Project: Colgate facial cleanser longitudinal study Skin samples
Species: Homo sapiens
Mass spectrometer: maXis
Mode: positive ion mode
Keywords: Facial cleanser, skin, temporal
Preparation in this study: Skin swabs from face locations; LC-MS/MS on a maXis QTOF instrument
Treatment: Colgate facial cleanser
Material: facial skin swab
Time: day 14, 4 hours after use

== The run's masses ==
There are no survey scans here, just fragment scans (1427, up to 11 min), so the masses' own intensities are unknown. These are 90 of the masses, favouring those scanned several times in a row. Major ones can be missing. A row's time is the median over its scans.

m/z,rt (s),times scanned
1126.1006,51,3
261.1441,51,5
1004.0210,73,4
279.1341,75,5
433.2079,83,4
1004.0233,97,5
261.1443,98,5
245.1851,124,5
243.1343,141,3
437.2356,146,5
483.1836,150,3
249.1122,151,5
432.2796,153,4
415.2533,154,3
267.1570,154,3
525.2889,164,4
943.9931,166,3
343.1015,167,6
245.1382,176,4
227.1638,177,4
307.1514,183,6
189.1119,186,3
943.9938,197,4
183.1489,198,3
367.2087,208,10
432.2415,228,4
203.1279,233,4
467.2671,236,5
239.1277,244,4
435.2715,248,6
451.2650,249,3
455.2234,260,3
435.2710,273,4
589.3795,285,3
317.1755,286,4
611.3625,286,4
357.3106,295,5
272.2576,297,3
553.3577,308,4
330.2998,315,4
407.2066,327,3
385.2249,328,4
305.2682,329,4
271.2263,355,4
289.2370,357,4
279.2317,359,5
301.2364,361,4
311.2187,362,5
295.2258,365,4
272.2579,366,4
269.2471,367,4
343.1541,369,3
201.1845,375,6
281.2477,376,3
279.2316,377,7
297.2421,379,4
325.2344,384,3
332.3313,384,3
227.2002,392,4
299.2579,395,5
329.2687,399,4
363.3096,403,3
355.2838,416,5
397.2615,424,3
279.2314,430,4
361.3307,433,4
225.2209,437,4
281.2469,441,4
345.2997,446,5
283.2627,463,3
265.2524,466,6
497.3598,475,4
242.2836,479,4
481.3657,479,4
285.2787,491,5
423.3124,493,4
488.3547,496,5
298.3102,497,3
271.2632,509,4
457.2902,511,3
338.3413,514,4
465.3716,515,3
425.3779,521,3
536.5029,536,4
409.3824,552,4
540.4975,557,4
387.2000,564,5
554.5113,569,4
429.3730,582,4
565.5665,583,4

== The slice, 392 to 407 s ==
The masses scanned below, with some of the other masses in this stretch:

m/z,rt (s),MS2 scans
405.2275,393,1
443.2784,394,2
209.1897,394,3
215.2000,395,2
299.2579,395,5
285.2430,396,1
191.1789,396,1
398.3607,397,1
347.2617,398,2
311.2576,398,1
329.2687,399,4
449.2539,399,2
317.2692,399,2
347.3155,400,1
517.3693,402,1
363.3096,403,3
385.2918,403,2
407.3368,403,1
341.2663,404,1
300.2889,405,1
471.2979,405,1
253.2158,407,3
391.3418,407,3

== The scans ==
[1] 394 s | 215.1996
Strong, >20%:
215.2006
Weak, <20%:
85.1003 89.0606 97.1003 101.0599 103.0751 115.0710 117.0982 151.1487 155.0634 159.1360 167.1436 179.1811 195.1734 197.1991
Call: C13H27O2+; most likely C13H26O2 as [M+H]+. No structure assigned.
Chance of each structure for C13H26O2 [M+H]+: Ethyl undecanoate, CCCCCCCCCCC(=O)OCC: 38%; Undecyl acetate, CCCCCCCCCCCOC(C)=O: 6%; none of these: 56%
Peaks: 215.2006 = precursor; 167.1436 = C11H19O+; 151.1487 = C11H19+; 103.0751 = C5H11O2+ loss of C8H16; 101.0599 = C5H9O2+ loss of C8H18; 97.1003 = C7H13+ loss of C6H14O2; 85.1003 = C6H13+ loss of C7H14O2

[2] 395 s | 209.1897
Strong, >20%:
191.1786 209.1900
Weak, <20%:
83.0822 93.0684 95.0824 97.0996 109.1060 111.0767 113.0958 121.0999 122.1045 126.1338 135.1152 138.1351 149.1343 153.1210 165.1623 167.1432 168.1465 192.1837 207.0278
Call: C14H25O+; most likely C14H24O as [M+H]+. No structure assigned.
Peaks: 209.1900 = precursor; 191.1786 = C14H23+ loss of H2O; 167.1432 = C11H19O+ loss of C3H6; 165.1623 = C12H21+ loss of C2H4O; 121.0999 = C9H13+ loss of C5H12O; 113.0958 = C7H13O+ loss of C7H12; 97.0996 = C7H13+ loss of C7H12O; 93.0684 = C7H9+ loss of C7H16O

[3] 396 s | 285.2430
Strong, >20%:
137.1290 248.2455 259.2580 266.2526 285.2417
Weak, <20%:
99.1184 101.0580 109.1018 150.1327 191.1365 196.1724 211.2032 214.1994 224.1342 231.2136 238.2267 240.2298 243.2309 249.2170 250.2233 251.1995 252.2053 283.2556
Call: Ion formula C17H33O3+; adduct and structure open. A better scan would help confirm this.

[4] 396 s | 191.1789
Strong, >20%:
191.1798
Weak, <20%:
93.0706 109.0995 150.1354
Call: Ion formula C14H23+; adduct and structure open. Possibly formed in the source.

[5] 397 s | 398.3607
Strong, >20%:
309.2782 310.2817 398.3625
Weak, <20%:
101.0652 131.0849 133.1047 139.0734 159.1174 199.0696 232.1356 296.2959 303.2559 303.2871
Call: Tentatively CCCCCCCCC=CCCCCCCCC(=O)OCC[N+](C)(C)CCO or a related isomer (C24H48NO3, [M]+). Class: Fatty Acyls. A better scan would help confirm this.
Peaks: 398.3625 = precursor; 309.2782 = C20H37O2+ loss of C4H11NO; 296.2959 = C19H38NO+ loss of C5H10O2

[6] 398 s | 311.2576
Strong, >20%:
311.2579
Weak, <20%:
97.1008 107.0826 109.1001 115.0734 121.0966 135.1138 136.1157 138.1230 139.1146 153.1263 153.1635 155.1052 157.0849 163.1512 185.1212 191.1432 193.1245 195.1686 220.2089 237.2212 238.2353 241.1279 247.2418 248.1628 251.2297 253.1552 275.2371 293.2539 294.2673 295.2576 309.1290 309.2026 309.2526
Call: C19H35O3+; most likely C19H34O3 as [M+H]+. No structure assigned.

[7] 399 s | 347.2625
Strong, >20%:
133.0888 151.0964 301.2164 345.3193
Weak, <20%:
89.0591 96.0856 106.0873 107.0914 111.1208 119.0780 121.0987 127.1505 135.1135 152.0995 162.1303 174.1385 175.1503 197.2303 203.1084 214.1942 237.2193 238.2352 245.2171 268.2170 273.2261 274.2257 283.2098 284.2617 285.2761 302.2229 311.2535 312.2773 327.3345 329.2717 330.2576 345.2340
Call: By mass alone: 106.0873 C4H12NO2+, 89.0591 C4H9O2+. Commonly read as 89.0591 (polyethylene glycol unit), though other structures fit.

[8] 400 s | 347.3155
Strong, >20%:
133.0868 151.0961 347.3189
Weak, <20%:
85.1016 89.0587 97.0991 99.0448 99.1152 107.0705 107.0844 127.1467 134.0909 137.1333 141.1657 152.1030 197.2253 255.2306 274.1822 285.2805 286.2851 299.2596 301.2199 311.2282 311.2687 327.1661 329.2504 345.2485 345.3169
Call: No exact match. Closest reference: Triethylene Glycol Monododecyl Ether, CCCCCCCCCCCCOCCOCCOCCO ([M+H]+ 319.2843), shifted by +28.0313 (+C2H4). So [M+H]+ of C20H42O4. Treat the relationship as a lead only.
Peaks: 151.0961 = C6H15O4+ loss of C14H28; 127.1467 = C9H19+; 107.0705 = C4H11O3+; 85.1016 = C6H13+

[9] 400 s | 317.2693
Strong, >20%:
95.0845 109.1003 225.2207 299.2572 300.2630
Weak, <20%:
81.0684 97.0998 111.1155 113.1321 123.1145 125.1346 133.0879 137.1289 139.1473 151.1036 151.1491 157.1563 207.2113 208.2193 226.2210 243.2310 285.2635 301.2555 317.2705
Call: Likely the lipid MG 15:0 (C18H36O4, [M+H]+).
Peaks: 317.2705 = precursor; 299.2572 = C18H35O3+ loss of H2O; 243.2310 = C15H31O2+ loss of C3H6O2; 225.2207 = C15H29O+ loss of C3H8O3; 207.2113 = C15H27+; 111.1155 = C8H15+; 109.1003 = C8H13+; 97.0998 = C7H13+; 95.0845 = C7H11+

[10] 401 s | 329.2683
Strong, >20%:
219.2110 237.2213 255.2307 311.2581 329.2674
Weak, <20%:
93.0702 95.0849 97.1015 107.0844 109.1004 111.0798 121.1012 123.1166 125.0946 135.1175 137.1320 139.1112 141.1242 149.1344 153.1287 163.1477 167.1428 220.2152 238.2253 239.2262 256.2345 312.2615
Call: Likely the lipid MG 16:1 (C19H36O4, [M+H]+).
Peaks: 329.2674 = precursor; 311.2581 = C19H35O3+ loss of H2O; 255.2307 = C16H31O2+ loss of C3H6O2; 237.2213 = C16H29O+ loss of C3H8O3; 219.2110 = C16H27+; 163.1477 = C12H19+; 137.1320 = C10H17+ loss of C9H20O4; 135.1175 = C10H15+; 123.1166 = C9H15+; 121.1012 = C9H13+; 111.0798 = C7H11O+; 109.1004 = C8H13+; 97.1015 = C7H13+; 95.0849 = C7H11+; 93.0702 = C7H9+

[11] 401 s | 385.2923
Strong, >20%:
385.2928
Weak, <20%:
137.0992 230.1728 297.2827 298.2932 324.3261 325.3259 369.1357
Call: Ion formula C20H42NaO5+; adduct and structure open. This ion alone may not settle the call.

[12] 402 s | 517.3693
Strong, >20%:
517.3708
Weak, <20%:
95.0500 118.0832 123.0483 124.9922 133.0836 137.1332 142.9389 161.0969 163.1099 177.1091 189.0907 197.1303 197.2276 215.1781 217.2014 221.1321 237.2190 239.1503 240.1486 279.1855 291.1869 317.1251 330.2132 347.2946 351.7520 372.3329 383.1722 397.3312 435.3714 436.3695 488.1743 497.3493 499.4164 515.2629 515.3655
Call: Ion formula probably C26H54NaO8+. This ion alone may not settle the call.

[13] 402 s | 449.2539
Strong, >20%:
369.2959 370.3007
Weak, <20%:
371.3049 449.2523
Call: Likely 2-[2-(2-tetradecoxyethoxy)ethoxy]ethyl hydrogen sulfate, CCCCCCCCCCCCCCOCCOCCOCCOS(=O)(=O)O or a close isomer (C20H42O7S, [M+Na]+). Class: Organic sulfuric acids and derivatives.
Peaks: 449.2523 = precursor; 369.2959 = C20H42NaO4+ loss of SO3

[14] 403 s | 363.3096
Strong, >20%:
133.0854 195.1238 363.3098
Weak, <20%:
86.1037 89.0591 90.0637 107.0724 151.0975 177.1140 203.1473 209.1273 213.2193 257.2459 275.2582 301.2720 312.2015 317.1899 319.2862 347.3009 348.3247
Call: Tentatively 3,6,9,12-Tetraoxatetracosan-1-ol, CCCCCCCCCCCCOCCOCCOCCOCCO or a related isomer (C20H42O5, [M+H]+). A better scan would help confirm this.
Chance of each structure for C20H42O5 [M+H]+: 3,6,9,12-Tetraoxatetracosan-1-ol, CCCCCCCCCCCCOCCOCCOCCOCCO: 17%; none of these: 83%
Peaks: 363.3098 = precursor; 301.2720 = C18H37O3+ loss of C2H6O2; 275.2582 = C16H35O3+ loss of C4H8O2; 213.2193 = C14H29O+ loss of C6H14O4; 195.1238 = C8H19O5+ loss of C12H24

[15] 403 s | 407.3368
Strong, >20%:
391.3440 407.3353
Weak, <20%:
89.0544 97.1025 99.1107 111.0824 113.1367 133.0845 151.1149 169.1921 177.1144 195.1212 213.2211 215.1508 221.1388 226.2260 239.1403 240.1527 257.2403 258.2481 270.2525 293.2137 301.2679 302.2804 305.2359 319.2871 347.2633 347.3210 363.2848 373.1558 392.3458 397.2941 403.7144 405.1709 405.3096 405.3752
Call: Ion formula C22H47O6+; adduct and structure open. A better scan would help confirm this.

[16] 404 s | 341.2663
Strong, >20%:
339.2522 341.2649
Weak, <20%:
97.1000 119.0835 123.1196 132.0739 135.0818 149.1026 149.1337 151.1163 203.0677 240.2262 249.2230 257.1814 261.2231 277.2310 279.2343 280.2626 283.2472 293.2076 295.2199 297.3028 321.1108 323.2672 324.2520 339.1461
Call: Ion formula probably C20H37O4+. A better scan would help confirm this.

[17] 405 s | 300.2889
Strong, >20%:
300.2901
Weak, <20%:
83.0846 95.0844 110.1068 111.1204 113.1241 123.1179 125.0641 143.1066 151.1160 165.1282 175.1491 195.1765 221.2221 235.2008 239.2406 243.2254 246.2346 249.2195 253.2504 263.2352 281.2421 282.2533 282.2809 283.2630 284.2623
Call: Ion formula C18H38NO2+; adduct and structure open.

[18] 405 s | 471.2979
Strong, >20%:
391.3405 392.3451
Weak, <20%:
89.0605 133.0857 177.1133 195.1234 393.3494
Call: Likely CCCCCCCCCCCCCCOCCOCCOCCOCCOS(=O)(=O)O or a close isomer (C22H46O8S, [M+H]+). Class: Organic sulfuric acids and derivatives.
Peaks: 391.3405 = C22H47O5+ loss of SO3; 195.1234 = C8H19O5+; 133.0857 = C6H13O3+

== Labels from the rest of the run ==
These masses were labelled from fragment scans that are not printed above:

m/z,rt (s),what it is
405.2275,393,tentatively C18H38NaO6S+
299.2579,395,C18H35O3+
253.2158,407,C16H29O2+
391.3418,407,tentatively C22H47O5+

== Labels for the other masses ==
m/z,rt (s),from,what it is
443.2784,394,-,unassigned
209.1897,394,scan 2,probably C14H24O [M+H]+
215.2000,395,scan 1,probably C13H26O2 [M+H]+
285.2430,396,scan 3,probably C17H33O3+
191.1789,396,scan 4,probably C14H23+
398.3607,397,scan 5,"tentatively CCCCCCCCC=CCCCCCCCC(=O)OCC[N+](C)(C)CCO or an isomer, C24H48NO3 [M]+, usually a lab contaminant"
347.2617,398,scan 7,unassigned
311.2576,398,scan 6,probably C19H34O3 [M+H]+
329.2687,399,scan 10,"likely MG 16:1, C19H36O4 [M+H]+"
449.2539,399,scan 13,"likely 2-[2-(2-tetradecoxyethoxy)ethoxy]ethyl hydrogen sulfate or an isomer, C20H42O7S [M+Na]+, usually a lab contaminant"
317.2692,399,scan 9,"likely MG 15:0, C18H36O4 [M+H]+"
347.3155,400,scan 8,probably C20H42O4 [M+H]+
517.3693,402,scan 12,tentatively C26H54NaO8+
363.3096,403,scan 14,"tentatively 3,6,9,12-Tetraoxatetracosan-1-ol or an isomer, C20H42O5 [M+H]+, usually a lab contaminant"
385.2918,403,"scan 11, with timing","probably [M+Na]+ of the molecule that gives 363.3096 (tentatively 3,6,9,12-Tetraoxatetracosan-1-ol or an isomer), usually a lab contaminant"
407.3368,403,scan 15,probably C22H47O6+
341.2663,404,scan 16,tentatively C20H37O4+
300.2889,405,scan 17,probably C18H38NO2+
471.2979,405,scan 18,"likely CCCCCCCCCCCCCCOCCOCCOCCOCCOS(=O)(=O)O or an isomer, C22H46O8S [M+H]+, usually a lab contaminant"

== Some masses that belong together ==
- At 403 s, 2 masses probably come from one molecule, tentatively 3,6,9,12-Tetraoxatetracosan-1-ol or an isomer (C20H42O5), usually a lab contaminant: 363.3096 [M+H]+ and 385.2918 [M+Na]+.